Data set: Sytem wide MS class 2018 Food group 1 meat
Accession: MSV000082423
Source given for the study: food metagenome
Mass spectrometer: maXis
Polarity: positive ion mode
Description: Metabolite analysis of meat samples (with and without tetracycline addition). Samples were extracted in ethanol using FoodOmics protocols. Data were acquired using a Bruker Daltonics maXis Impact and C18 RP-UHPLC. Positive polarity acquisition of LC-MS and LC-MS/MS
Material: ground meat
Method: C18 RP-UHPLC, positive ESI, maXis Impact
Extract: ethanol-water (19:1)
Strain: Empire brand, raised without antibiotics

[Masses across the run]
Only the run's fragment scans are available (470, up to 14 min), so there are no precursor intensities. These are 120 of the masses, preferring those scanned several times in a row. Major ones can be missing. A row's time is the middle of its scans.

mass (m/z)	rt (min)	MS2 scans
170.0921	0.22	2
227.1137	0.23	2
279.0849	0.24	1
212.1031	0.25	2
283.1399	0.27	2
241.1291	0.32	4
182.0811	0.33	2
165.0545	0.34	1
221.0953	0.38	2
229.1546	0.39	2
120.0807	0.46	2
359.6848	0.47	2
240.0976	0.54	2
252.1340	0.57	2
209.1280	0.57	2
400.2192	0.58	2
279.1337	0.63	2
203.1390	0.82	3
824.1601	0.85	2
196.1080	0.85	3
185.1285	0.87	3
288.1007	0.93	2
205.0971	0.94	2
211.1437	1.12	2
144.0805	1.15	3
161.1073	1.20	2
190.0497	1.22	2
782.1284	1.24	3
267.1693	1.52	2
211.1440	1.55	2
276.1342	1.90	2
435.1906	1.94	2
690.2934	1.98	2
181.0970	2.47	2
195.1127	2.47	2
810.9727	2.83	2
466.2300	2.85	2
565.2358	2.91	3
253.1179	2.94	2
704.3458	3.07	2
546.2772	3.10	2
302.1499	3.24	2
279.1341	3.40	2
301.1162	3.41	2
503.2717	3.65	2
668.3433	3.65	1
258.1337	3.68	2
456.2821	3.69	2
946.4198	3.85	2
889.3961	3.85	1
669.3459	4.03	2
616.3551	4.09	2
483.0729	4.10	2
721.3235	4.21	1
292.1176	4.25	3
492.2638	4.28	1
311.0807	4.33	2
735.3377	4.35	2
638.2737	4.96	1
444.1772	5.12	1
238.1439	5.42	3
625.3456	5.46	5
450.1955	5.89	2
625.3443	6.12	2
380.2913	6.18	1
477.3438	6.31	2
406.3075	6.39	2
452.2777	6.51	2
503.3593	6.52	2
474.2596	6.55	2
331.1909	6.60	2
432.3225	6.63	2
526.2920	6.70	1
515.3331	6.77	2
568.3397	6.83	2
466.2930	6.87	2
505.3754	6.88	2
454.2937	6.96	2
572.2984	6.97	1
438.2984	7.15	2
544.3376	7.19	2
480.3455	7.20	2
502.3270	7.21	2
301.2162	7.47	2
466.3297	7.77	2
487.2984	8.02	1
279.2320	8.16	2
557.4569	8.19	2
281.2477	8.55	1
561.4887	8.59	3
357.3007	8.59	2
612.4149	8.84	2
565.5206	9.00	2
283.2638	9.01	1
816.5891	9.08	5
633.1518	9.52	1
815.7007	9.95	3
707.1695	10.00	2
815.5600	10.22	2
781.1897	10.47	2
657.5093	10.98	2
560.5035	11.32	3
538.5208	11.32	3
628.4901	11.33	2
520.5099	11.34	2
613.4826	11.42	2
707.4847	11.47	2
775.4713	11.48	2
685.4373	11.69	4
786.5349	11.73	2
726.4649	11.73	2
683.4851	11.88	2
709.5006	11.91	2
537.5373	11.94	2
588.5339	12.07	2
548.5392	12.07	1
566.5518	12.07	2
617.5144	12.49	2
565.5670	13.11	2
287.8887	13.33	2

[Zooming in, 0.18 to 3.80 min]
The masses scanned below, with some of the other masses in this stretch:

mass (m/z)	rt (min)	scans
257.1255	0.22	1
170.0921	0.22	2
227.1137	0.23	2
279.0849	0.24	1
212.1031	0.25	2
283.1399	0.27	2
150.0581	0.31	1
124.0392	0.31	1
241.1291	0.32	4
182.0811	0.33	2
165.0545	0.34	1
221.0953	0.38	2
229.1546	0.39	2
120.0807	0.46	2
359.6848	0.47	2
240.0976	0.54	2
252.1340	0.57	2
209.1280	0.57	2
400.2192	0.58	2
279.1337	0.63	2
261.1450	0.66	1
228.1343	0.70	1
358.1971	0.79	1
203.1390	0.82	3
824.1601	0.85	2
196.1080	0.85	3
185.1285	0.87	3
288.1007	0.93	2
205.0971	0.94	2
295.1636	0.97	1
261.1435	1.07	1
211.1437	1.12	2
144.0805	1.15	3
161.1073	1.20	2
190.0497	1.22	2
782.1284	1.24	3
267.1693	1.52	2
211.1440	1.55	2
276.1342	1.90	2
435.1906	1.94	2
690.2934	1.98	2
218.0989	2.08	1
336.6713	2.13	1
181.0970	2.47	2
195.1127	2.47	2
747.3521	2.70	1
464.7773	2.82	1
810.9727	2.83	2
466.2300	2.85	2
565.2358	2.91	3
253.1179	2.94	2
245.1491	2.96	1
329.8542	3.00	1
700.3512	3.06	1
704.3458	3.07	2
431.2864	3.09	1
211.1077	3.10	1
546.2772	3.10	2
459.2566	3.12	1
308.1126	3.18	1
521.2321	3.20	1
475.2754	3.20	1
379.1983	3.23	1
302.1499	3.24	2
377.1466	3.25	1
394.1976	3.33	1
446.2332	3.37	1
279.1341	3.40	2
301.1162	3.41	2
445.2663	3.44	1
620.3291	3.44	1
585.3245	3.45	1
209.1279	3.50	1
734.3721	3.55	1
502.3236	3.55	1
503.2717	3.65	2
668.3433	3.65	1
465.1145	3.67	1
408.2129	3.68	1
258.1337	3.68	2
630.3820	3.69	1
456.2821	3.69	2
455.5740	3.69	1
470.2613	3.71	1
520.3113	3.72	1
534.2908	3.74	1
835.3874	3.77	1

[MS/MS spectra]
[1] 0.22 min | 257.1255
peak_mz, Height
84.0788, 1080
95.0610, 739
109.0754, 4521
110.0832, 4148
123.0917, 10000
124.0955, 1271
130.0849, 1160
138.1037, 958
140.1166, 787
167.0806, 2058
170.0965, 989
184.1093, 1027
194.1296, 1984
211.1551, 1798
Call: By mass alone: 123.0917 C7H11N2+, 109.0754 C6H9N2+, 95.0610 C5H7N2+.

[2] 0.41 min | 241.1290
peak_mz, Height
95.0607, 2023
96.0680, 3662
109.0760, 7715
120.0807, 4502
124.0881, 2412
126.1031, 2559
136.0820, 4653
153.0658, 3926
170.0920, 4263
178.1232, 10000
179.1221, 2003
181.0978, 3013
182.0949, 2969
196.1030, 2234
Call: Best ion formula, uncertain: C10H17N4O3+. Confidence 0.89.
Assigned peaks: 181.0978: C9H13N2O2+ (loss of CH4N2O); 170.0920: C7H12N3O2+ (loss of C3H5NO); 153.0658: C7H9N2O2+ (loss of C3H8N2O); 126.1031: C6H12N3+ (loss of C4H5NO3); 120.0807: C8H10N+ (loss of C2H7N3O3); 109.0760: C6H9N2+ (loss of C4H8N2O3); 95.0607: C5H7N2+ (loss of C5H10N2O3)

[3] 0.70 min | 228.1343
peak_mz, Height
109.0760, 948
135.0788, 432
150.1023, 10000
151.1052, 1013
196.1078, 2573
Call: Best ion formula, uncertain: C10H18N3O3+. Another ion of the same compound would help confirm this. Confidence 0.84.
Assigned peaks: 196.1078: C9H14N3O2+ (loss of CH4O); 150.1023: C8H12N3+ (loss of C2H6O3); 109.0760: C6H9N2+ (loss of C4H9NO3)

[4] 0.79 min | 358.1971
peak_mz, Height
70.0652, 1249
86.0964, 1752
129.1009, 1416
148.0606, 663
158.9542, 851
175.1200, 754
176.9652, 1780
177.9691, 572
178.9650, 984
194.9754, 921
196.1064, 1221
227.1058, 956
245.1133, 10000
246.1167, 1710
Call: Likely formula C16H27N3O6 ([M+H]+, ion C16H28N3O6+). Confidence 0.78.
Assigned peaks: 245.1133: C10H17N2O5+ (loss of C6H11NO); 227.1058: C15H15O2+; 148.0606: C5H10NO4+; 86.0964: C5H12N+; 70.0652: C4H8N+
Possible structures for C16H27N3O6 [M+H]+ (probability): Ile-Pro-Glu, CCC(C)C(N)C(=O)N1CCCC1C(=O)NC(CCC(=O)O)C(=O)O (0.13); Leu-Pro-Glu, CC(C)CC(N)C(=O)N1CCCC1C(=O)NC(CCC(=O)O)C(=O)O (0.08); Ile-Glu-Pro, CCC(C)C(N)C(=O)NC(CCC(=O)O)C(=O)N1CCCC1C(=O)O (0.04); CCC(C)C(N)C(=O)N1CCCC1C(=O)NC(CC(=O)O)C(=O)OC (in silico) (0.03); none of these (0.72)

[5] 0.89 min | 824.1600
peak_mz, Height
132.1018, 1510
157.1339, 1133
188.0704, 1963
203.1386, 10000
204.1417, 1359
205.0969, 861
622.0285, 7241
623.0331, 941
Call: By mass alone: 157.1339 C8H17N2O+, 132.1018 C6H14NO2+.

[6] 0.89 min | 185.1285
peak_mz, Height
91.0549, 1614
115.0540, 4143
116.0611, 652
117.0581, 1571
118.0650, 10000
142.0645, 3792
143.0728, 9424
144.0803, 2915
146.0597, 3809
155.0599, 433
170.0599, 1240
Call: Best ion formula, uncertain: C9H17N2O2+. Some main peaks are unassigned, so the spectrum may be mixed.

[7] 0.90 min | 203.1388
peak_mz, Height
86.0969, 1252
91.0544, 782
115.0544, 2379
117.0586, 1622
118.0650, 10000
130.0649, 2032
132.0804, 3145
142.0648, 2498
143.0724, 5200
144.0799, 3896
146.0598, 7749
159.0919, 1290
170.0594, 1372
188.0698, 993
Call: Tentatively Ala-Leu, CC(C)CC(NC(=O)C(C)N)C(=O)O or a related isomer (C9H18N2O3, [M+H]+). Some main peaks are unassigned, so the spectrum may be mixed.

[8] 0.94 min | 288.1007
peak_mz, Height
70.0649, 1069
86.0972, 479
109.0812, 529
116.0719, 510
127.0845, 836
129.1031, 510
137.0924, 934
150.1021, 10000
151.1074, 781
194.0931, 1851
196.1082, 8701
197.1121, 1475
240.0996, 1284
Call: By mass alone: 150.1021 C8H12N3+, 70.0649 C4H8N+. Ranked ion formulas (unconfirmed): C11H18N3O4S+, score 0.09.

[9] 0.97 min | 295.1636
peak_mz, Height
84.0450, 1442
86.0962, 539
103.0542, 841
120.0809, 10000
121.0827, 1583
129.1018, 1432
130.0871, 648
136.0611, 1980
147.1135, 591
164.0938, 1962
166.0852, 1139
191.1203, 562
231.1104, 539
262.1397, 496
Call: Likely formula C15H22N2O4 ([M+H]+, ion C15H23N2O4+). Confidence 0.77. Likely class: Carboxylic acids and derivatives.
Assigned peaks: 164.0938: C9H12N2O+•; 147.1135: C6H15N2O2+ (loss of C9H8O2); 136.0611: C4H10NO4+ (loss of C11H13N); 130.0871: C6H12NO2+ (loss of C9H11NO2); 129.1018: C6H13N2O+ (loss of C9H10O3); 120.0809: C8H10N+ (loss of C7H13NO4); 103.0542: C8H7+ (loss of C7H16N2O4); 86.0962: C5H12N+; 84.0450: C4H6NO+
Possible structures for C15H22N2O4 [M+H]+ (probability): H-Leu-Tyr-OH, CC(C)CC(N)C(=O)NC(Cc1ccc(O)cc1)C(=O)O (0.12); Ile-Tyr, CCC(C)C(N)C(=O)NC(Cc1ccc(O)cc1)C(=O)O (0.03); none of these (0.85)

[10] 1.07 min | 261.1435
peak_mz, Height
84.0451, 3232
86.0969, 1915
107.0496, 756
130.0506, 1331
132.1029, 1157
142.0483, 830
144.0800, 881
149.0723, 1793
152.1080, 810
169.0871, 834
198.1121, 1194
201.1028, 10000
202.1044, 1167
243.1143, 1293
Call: By mass alone: 130.0506 C5H8NO3+, 86.0969 C5H12N+.

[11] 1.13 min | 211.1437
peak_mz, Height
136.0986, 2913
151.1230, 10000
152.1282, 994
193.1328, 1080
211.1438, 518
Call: Likely formula C11H18N2O2 ([M+H]+, ion C11H19N2O2+). Confidence 0.85.
Assigned peaks: 211.1438: C11H19N2O2+ (precursor); 193.1328: C11H17N2O+ (loss of H2O); 151.1230: C9H15N2+ (loss of C2H4O2); 136.0986: C8H12N2+•

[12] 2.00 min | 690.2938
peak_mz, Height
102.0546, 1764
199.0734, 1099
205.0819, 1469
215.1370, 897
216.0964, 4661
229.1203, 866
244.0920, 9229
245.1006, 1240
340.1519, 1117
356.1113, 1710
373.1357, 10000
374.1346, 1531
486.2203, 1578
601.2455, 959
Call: Likely formula C27H43N7O14 ([M+H]+, ion C27H44N7O14+). Confidence 0.88.
Assigned peaks: 601.2455: C24H37N6O12+ (loss of C3H7NO2); 486.2203: C20H32N5O9+; 373.1357: C14H21N4O8+; 340.1519: C16H18N7O2+; 245.1006: C9H15N3O5+•; 244.0920: C9H14N3O5+; 229.1203: C11H13N6+; 216.0964: C6H12N6O3+•; 205.0819: C7H13N2O5+; 199.0734: C9H7N6+; 102.0546: C4H8NO2+

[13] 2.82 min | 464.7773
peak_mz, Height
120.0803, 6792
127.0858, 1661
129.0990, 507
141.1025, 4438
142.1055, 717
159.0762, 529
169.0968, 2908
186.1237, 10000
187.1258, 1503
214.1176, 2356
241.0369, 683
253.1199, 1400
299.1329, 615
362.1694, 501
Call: By mass alone: 159.0762 C6H11N2O3+, 141.1025 C7H13N2O+, 120.0803 C8H10N+.

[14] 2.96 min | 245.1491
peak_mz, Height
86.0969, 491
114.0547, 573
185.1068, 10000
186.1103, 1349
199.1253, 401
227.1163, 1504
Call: Best ion formula, uncertain: C11H21N2O4+. This scan alone may not settle the call. Some main peaks are unassigned, so the spectrum may be mixed.

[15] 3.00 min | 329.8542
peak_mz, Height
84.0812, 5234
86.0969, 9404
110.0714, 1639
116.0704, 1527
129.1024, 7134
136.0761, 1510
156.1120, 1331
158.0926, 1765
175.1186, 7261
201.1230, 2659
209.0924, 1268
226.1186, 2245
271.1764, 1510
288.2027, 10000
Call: By mass alone: 129.1024 C6H13N2O+, 116.0704 C5H10NO2+, 110.0714 C5H8N3+, 86.0969 C5H12N+, 84.0812 C5H10N+.

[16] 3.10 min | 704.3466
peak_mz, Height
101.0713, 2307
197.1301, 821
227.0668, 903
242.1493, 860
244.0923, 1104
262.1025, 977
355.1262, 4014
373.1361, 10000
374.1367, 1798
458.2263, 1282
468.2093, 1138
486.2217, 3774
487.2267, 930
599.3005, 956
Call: Likely formula C29H49N7O13 ([M+H]+, ion C29H50N7O13+). Confidence 0.88.
Assigned peaks: 486.2217: C22H34N2O10+•; 373.1361: C14H21N4O8+; 262.1025: C9H16N3O6+; 244.0923: C9H14N3O5+; 242.1493: C11H20N3O3+; 101.0713: C4H9N2O+

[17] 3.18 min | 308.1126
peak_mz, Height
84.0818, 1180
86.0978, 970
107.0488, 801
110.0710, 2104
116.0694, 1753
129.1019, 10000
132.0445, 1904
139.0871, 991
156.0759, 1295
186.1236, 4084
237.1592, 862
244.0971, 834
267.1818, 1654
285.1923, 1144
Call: By mass alone: 139.0871 C7H11N2O+, 110.0710 C5H8N3+.

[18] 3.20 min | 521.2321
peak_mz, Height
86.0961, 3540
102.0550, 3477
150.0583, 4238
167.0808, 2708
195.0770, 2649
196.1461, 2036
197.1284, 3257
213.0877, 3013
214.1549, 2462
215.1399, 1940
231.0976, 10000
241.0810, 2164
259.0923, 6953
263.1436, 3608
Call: By mass alone: 102.0550 C4H8NO2+, 86.0961 C5H12N+. Ranked ion formulas (unconfirmed): C26H37N2O7S+, score 0.23.

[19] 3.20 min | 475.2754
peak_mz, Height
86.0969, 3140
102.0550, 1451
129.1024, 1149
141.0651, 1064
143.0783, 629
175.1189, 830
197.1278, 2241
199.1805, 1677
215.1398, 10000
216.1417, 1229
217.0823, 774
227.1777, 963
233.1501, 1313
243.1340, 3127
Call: Best ion formula, uncertain: C21H39N4O8+. Confidence 0.52.
Assigned peaks: 243.1340: C11H19N2O4+; 233.1501: C10H21N2O4+; 217.0823: C8H13N2O5+; 215.1398: C10H19N2O3+; 199.1805: C11H23N2O+; 197.1278: C10H17N2O2+; 175.1189: C6H15N4O2+; 141.0651: C6H9N2O2+; 129.1024: C6H13N2O+; 102.0550: C4H8NO2+; 86.0969: C5H12N+

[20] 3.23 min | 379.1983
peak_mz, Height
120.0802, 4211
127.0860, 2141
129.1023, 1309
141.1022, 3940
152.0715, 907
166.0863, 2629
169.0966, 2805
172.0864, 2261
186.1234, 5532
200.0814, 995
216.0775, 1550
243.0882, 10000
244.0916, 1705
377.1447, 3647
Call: By mass alone: 172.0864 C10H10N3+, 141.1022 C7H13N2O+, 129.1023 C6H13N2O+, 120.0802 C8H10N+.

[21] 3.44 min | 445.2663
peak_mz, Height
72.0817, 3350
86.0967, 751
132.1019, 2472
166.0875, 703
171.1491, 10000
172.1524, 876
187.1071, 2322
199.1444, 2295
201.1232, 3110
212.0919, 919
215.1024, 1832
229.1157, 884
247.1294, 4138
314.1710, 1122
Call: Likely formula C20H36N4O7 ([M+H]+, ion C20H37N4O7+). Confidence 0.99.
Assigned peaks: 314.1710: C14H24N3O5+ (loss of C6H13NO2); 247.1294: C10H19N2O5+ (loss of C10H18N2O2); 215.1024: C9H15N2O4+; 212.0919: C10H14NO4+; 201.1232: C9H17N2O3+; 199.1444: C10H19N2O2+; 187.1071: C8H15N2O3+; 171.1491: C9H19N2O+; 132.1019: C6H14NO2+; 86.0967: C5H12N+; 72.0817: C4H10N+
Possible structures for C20H36N4O7 [M+H]+ (probability): CC(C)CC(NC(=O)C(CC(=O)O)NC(=O)C(NC(=O)C(N)C(C)C)C(C)C)C(=O)O (in silico) (0.16); CCC(C)C(NC(=O)C(CC(=O)O)NC(=O)C(NC(=O)C(N)C(C)C)C(C)C)C(=O)O (in silico) (0.05); none of these (0.79)

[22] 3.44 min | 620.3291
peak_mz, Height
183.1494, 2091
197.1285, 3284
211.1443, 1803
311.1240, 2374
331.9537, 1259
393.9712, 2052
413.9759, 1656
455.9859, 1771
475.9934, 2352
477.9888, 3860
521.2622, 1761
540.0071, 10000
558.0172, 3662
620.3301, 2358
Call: The ion is C30H46N5O9+. This scan alone may not settle the call. Some main peaks are unassigned, so the spectrum may be mixed.

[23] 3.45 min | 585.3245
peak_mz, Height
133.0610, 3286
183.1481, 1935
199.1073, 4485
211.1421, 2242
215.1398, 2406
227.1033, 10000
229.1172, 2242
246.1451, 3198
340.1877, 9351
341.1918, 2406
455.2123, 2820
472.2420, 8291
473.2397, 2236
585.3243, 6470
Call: Likely formula C26H44N6O9 ([M+H]+, ion C26H45N6O9+). Confidence 0.99.
Assigned peaks: 585.3243: C26H45N6O9+ (precursor); 473.2397: C24H33N4O6+; 455.2123: C20H31N4O8+ (loss of C6H14N2O); 340.1877: C16H26N3O5+; 246.1451: C10H20N3O4+; 229.1172: C8H15N5O3+•; 215.1398: C10H19N2O3+; 211.1421: C9H17N5O+•; 199.1073: C9H15N2O3+; 133.0610: C4H9N2O3+
Possible structures for C26H44N6O9 [M+H]+ (probability): CCC(C)C(N)C(=O)N1CCCC1C(=O)NC(CCC(=O)O)C(=O)NC(C(=O)NC(CC(N)=O)C(=O)O)C(C)CC (in silico) (0.11); CCC(C)C(N)C(=O)N1CCCC1C(=O)NC(CCC(=O)O)C(=O)NC(CC(C)C)C(=O)NC(CC(N)=O)C(=O)O (in silico) (0.04); none of these (0.85)

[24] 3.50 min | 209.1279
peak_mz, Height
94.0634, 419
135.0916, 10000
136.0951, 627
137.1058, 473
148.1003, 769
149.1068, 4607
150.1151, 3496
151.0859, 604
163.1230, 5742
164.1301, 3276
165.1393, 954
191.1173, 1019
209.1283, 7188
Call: Level 4: C11H17N2O2+.
Assigned peaks: 209.1283: C11H17N2O2+ (precursor); 191.1173: C11H15N2O+ (loss of H2O); 165.1393: C10H17N2+ (loss of CO2); 164.1301: C10H16N2+•; 163.1230: C10H15N2+ (loss of CH2O2); 151.0859: C8H11N2O+ (loss of C3H6O); 150.1151: C9H14N2+•; 149.1068: C9H13N2+ (loss of C2H4O2); 135.0916: C8H11N2+ (loss of C3H6O2)

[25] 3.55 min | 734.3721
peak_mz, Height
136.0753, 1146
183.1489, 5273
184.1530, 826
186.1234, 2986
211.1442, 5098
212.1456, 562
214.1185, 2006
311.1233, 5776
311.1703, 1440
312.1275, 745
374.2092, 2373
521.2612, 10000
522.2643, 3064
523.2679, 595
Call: Likely formula C34H51N7O11 ([M+H]+, ion C34H52N7O11+). Confidence 0.97.
Assigned peaks: 521.2612: C25H37N4O8+; 374.2092: C21H24N7+; 311.1233: C14H19N2O6+; 214.1185: C9H16N3O3+; 211.1442: C11H19N2O2+; 186.1234: C8H16N3O2+; 183.1489: C10H19N2O+; 136.0753: C8H10NO+

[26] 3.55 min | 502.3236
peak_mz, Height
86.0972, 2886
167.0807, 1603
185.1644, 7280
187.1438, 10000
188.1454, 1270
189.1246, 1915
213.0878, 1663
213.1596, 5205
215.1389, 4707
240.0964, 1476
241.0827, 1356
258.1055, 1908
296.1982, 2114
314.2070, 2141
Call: Likely formula C23H43N5O7 ([M+H]+, ion C23H44N5O7+). Confidence 0.95.
Assigned peaks: 314.2070: C15H28N3O4+ (loss of C8H16N2O3); 296.1982: C17H28O4+•; 258.1055: C5H16N5O7+; 241.0827: C10H13N2O5+; 215.1389: C10H19N2O3+; 213.1596: C11H21N2O2+; 213.0878: C9H13N2O4+; 187.1438: C9H19N2O2+; 185.1644: C10H21N2O+; 167.0807: C8H11N2O2+; 86.0972: C5H12N+

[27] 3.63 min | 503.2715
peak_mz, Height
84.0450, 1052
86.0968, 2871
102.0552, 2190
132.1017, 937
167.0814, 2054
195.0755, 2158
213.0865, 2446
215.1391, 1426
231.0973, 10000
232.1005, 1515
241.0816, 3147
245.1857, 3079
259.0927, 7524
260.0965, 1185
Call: Likely formula C22H38N4O9 ([M+H]+, ion C22H39N4O9+). Confidence 0.99.
Assigned peaks: 259.0927: C10H15N2O6+; 245.1857: C12H25N2O3+; 241.0816: C10H13N2O5+; 231.0973: C9H15N2O5+; 215.1391: C10H19N2O3+; 213.0865: C9H13N2O4+; 195.0755: C9H11N2O3+; 167.0814: C8H11N2O2+; 132.1017: C6H14NO2+; 102.0552: C4H8NO2+; 86.0968: C5H12N+; 84.0450: C4H6NO+

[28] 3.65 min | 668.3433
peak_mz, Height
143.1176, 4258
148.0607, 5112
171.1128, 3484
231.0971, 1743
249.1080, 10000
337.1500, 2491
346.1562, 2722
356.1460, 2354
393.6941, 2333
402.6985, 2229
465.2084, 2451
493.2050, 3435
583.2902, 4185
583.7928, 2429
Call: By mass alone: 171.1128 C8H15N2O2+, 148.0607 C5H10NO4+.

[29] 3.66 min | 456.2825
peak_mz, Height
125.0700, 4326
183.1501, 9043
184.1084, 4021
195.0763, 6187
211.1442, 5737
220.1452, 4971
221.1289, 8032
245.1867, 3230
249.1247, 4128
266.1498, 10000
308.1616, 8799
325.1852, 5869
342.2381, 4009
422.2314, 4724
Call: Likely formula C21H37N5O6 ([M+H]+, ion C21H38N5O6+). Confidence 0.99.
Assigned peaks: 342.2381: C17H32N3O4+ (loss of C4H6N2O2); 266.1498: C13H20N3O3+ (loss of C8H18N2O3); 245.1867: C12H25N2O3+; 221.1289: C12H17N2O2+; 220.1452: C12H18N3O+; 211.1442: C11H19N2O2+; 195.0763: C9H11N2O3+; 184.1084: C8H14N3O2+; 183.1501: C10H19N2O+
Possible structures for C21H37N5O6 [M+H]+ (probability): CC(C)CC(NC(=O)C(CC(C)C)NC(=O)C1CCCN1C(=O)C(N)CC(N)=O)C(=O)O (in silico) (0.06); CCC(C)C(NC(=O)C(CC(C)C)NC(=O)C1CCCN1C(=O)C(N)CC(N)=O)C(=O)O (in silico) (0.04); CCC(C)C(NC(=O)C1CCCN1C(=O)C(N)CC(N)=O)C(=O)NC(CC(C)C)C(=O)O (in silico) (0.03); none of these (0.87)

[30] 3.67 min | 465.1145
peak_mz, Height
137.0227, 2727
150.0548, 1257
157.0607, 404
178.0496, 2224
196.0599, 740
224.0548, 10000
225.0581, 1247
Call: [M+H]+ of C20H20N2O11; best candidate, uncertain: 2,3-dihydroxy-N-benzoylserine dimer, O=C(NC(COC(=O)C(CO)NC(=O)c1cccc(O)c1O)C(=O)O)c1cccc(O)c1O. Confidence 0.57.
Assigned peaks: 224.0548: C10H10NO5+; 196.0599: C9H10NO4+; 178.0496: C9H8NO3+; 157.0607: C6H9N2O3+; 150.0548: C8H8NO2+; 137.0227: C7H5O3+
Possible structures for C20H20N2O11 [M+H]+ (probability): 2,3-dihydroxy-N-benzoylserine dimer, O=C(NC(COC(=O)C(CO)NC(=O)c1cccc(O)c1O)C(=O)O)c1cccc(O)c1O (0.57); none of these (0.43)

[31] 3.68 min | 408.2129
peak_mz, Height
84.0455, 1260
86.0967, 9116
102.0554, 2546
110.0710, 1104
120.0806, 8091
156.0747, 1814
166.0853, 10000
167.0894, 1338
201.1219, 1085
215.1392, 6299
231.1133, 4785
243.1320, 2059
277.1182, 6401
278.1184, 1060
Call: Likely formula C20H29N3O6 ([M+H]+, ion C20H30N3O6+). Confidence 0.99.
Assigned peaks: 278.1184: C18H16NO2+; 277.1182: C14H17N2O4+ (loss of C6H13NO2); 231.1133: C13H15N2O2+ (loss of C7H15NO4); 215.1392: C10H19N2O3+ (loss of C10H11NO3); 166.0853: C9H12NO2+; 120.0806: C8H10N+; 110.0710: C5H8N3+; 102.0554: C4H8NO2+; 86.0967: C5H12N+
Possible structures for C20H29N3O6 [M+H]+ (probability): Ile-Glu-Phe, CCC(C)C(N)C(=O)NC(CCC(=O)O)C(=O)NC(Cc1ccccc1)C(=O)O (0.17); Leu-Glu-Phe, CC(C)CC(N)C(=O)NC(CCC(=O)O)C(=O)NC(Cc1ccccc1)C(=O)O (0.13); none of these (0.70)

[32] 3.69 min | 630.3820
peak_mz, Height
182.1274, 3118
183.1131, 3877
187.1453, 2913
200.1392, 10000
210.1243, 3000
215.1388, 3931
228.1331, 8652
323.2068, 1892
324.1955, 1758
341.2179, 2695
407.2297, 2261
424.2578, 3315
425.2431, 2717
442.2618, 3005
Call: Likely formula C28H51N7O9 ([M+H]+, ion C28H52N7O9+). Confidence 0.91.
Assigned peaks: 442.2618: C15H36N7O8+ (loss of C13H16O); 425.2431: C25H33N2O4+; 424.2578: C25H34N3O3+; 407.2297: C20H31N4O5+; 324.1955: C21H26NO2+; 228.1331: C8H16N6O2+•; 215.1388: C10H19N2O3+; 210.1243: C10H16N3O2+; 200.1392: C9H18N3O2+; 183.1131: C9H15N2O2+; 182.1274: C7H14N6+•

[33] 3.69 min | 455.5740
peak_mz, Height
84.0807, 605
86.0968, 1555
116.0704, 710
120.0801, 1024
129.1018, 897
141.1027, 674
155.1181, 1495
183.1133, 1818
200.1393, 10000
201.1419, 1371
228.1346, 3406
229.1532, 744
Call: By mass alone: 155.1181 C8H15N2O+, 141.1027 C7H13N2O+, 120.0801 C8H10N+, 116.0704 C5H10NO2+, 86.0968 C5H12N+, 84.0807 C5H10N+.

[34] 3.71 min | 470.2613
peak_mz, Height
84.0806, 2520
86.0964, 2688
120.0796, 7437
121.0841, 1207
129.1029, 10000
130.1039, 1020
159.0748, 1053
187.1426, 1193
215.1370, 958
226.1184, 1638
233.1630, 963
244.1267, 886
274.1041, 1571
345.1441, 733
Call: By mass alone: 129.1029 C6H13N2O+, 86.0964 C5H12N+, 84.0806 C5H10N+.

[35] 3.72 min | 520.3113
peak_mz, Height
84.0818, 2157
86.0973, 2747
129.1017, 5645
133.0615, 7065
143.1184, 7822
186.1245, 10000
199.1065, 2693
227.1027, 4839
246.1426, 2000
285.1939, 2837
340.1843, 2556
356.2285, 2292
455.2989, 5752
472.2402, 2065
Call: By mass alone: 143.1184 C7H15N2O+.

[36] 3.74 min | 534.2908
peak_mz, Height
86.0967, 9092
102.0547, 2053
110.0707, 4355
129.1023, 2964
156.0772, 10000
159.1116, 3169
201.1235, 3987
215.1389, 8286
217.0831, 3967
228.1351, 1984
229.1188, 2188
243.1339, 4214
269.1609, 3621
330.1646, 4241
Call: By mass alone: 129.1023 C6H13N2O+, 110.0707 C5H8N3+, 102.0547 C4H8NO2+, 86.0967 C5H12N+.

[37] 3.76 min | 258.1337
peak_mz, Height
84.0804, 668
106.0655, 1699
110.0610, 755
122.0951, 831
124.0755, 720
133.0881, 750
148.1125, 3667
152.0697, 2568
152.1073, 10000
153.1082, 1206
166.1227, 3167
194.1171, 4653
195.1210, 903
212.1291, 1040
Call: Likely formula C12H19NO5 ([M+H]+, ion C12H20NO5+). Confidence 0.86.
Assigned peaks: 212.1291: C11H18NO3+ (loss of CH2O2); 194.1171: C11H16NO2+ (loss of CH2O2 + H2O); 166.1227: C10H16NO+ (loss of C2H4O4); 152.1073: C9H14NO+ (loss of C3H6O4); 152.0697: C8H10NO2+ (loss of C4H10O3); 148.1125: C10H14N+ (loss of C2H6O5); 124.0755: C7H10NO+ (loss of C5H10O4); 110.0610: C6H8NO+ (loss of C6H12O4); 106.0655: C7H8N+ (loss of C5H12O5); 84.0804: C5H10N+ (loss of C7H10O5)

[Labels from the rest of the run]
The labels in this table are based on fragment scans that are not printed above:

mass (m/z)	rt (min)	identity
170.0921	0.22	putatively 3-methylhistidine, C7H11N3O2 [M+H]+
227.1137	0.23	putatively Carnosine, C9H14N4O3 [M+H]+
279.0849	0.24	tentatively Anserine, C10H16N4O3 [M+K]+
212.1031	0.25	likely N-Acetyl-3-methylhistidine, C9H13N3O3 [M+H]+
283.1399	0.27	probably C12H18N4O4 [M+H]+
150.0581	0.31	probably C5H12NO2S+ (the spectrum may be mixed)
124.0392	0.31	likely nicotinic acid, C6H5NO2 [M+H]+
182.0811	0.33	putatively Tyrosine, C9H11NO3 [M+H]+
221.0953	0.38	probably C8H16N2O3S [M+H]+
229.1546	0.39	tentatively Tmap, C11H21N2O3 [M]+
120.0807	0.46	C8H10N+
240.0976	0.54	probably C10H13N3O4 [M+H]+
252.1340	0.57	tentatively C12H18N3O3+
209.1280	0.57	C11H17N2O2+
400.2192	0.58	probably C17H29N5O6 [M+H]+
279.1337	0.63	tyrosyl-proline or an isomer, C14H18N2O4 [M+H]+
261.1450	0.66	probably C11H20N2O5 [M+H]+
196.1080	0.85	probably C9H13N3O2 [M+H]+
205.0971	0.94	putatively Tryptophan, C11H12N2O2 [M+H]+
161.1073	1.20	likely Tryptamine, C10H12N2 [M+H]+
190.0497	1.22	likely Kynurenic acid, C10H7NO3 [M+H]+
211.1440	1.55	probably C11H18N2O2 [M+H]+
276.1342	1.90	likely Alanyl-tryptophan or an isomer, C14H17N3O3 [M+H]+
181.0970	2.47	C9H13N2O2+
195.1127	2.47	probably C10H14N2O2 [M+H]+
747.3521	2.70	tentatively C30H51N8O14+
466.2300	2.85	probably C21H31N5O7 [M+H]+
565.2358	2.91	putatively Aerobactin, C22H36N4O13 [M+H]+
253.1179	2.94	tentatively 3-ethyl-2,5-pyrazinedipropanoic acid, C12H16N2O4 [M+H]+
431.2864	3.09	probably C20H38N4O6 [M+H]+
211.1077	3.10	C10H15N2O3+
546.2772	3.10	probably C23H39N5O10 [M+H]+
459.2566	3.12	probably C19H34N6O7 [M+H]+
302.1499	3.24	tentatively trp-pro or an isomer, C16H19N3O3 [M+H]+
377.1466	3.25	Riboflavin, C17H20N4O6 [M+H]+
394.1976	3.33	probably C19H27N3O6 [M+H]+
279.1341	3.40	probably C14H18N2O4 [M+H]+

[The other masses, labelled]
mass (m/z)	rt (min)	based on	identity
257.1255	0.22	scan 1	unknown
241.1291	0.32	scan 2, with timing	probably [M+H]+ of the molecule that gives 279.0849 (tentatively Anserine)
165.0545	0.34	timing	probably [M+H-NH3]+ of the molecule that gives 182.0811 (putatively Tyrosine)
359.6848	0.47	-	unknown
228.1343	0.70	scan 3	tentatively C10H18N3O3+
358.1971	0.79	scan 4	probably C16H27N3O6 [M+H]+
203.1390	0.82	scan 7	tentatively Ala-Leu or an isomer, C9H18N2O3 [M+H]+ (the spectrum may be mixed)
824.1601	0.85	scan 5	unknown
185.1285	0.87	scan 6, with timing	probably [M+H-H2O]+ of the molecule that gives 203.1390 (tentatively Ala-Leu or an isomer)
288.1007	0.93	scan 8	unknown
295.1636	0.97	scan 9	probably C15H22N2O4 [M+H]+
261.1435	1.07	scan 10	unknown
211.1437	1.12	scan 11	probably C11H18N2O2 [M+H]+
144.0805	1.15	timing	probably [M+H-NH3]+ of the molecule that gives 161.1073 (likely Tryptamine)
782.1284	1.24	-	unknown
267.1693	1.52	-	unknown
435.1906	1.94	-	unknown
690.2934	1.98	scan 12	probably C27H43N7O14 [M+H]+
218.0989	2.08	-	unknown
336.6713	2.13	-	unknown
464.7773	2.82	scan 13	unknown
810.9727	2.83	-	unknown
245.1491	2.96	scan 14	tentatively C11H21N2O4+ (the spectrum may be mixed)
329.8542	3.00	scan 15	unknown
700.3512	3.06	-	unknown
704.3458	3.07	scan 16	probably C29H49N7O13 [M+H]+
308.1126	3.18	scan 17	unknown
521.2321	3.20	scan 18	unknown
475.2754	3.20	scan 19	tentatively C21H39N4O8+
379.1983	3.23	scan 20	unknown
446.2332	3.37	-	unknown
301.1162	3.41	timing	probably [M+Na]+ of the molecule that gives 279.1341 (C14H18N2O4)
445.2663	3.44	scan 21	probably C20H36N4O7 [M+H]+
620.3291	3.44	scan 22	probably C30H46N5O9+ (the spectrum may be mixed)
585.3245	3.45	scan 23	probably C26H44N6O9 [M+H]+
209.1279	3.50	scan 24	C11H17N2O2+
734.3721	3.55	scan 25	probably C34H51N7O11 [M+H]+
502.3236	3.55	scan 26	probably C23H43N5O7 [M+H]+
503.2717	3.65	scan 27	probably C22H38N4O9 [M+H]+
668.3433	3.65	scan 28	unknown
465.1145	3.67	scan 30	tentatively 2,3-dihydroxy-N-benzoylserine dimer, C20H20N2O11 [M+H]+
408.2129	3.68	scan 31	probably C20H29N3O6 [M+H]+
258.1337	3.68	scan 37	probably C12H19NO5 [M+H]+
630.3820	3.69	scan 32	probably C28H51N7O9 [M+H]+
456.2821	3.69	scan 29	probably C21H37N5O6 [M+H]+
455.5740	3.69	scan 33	unknown
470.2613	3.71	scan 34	unknown
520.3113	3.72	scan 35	unknown
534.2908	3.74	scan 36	unknown
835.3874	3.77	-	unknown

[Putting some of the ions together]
- At 0.24 min, 2 masses probably come from one molecule, tentatively Anserine (C10H16N4O3): 279.0849 [M+K]+ and 241.1291 [M+H]+.
- At 0.33 min, 2 masses probably come from one molecule, putatively Tyrosine (C9H11NO3): 182.0811 [M+H]+ and 165.0545 [M+H-NH3]+.
- At 0.82 min, 2 masses probably come from one molecule, tentatively Ala-Leu or an isomer (C9H18N2O3): 203.1390 [M+H]+ and 185.1285 [M+H-H2O]+.
- At 1.20 min, 2 masses probably come from one molecule, likely Tryptamine (C10H12N2): 161.1073 [M+H]+ and 144.0805 [M+H-NH3]+.
- At 3.40 min, 2 masses probably come from one molecule, C14H18N2O4: 279.1341 [M+H]+ and 301.1162 [M+Na]+.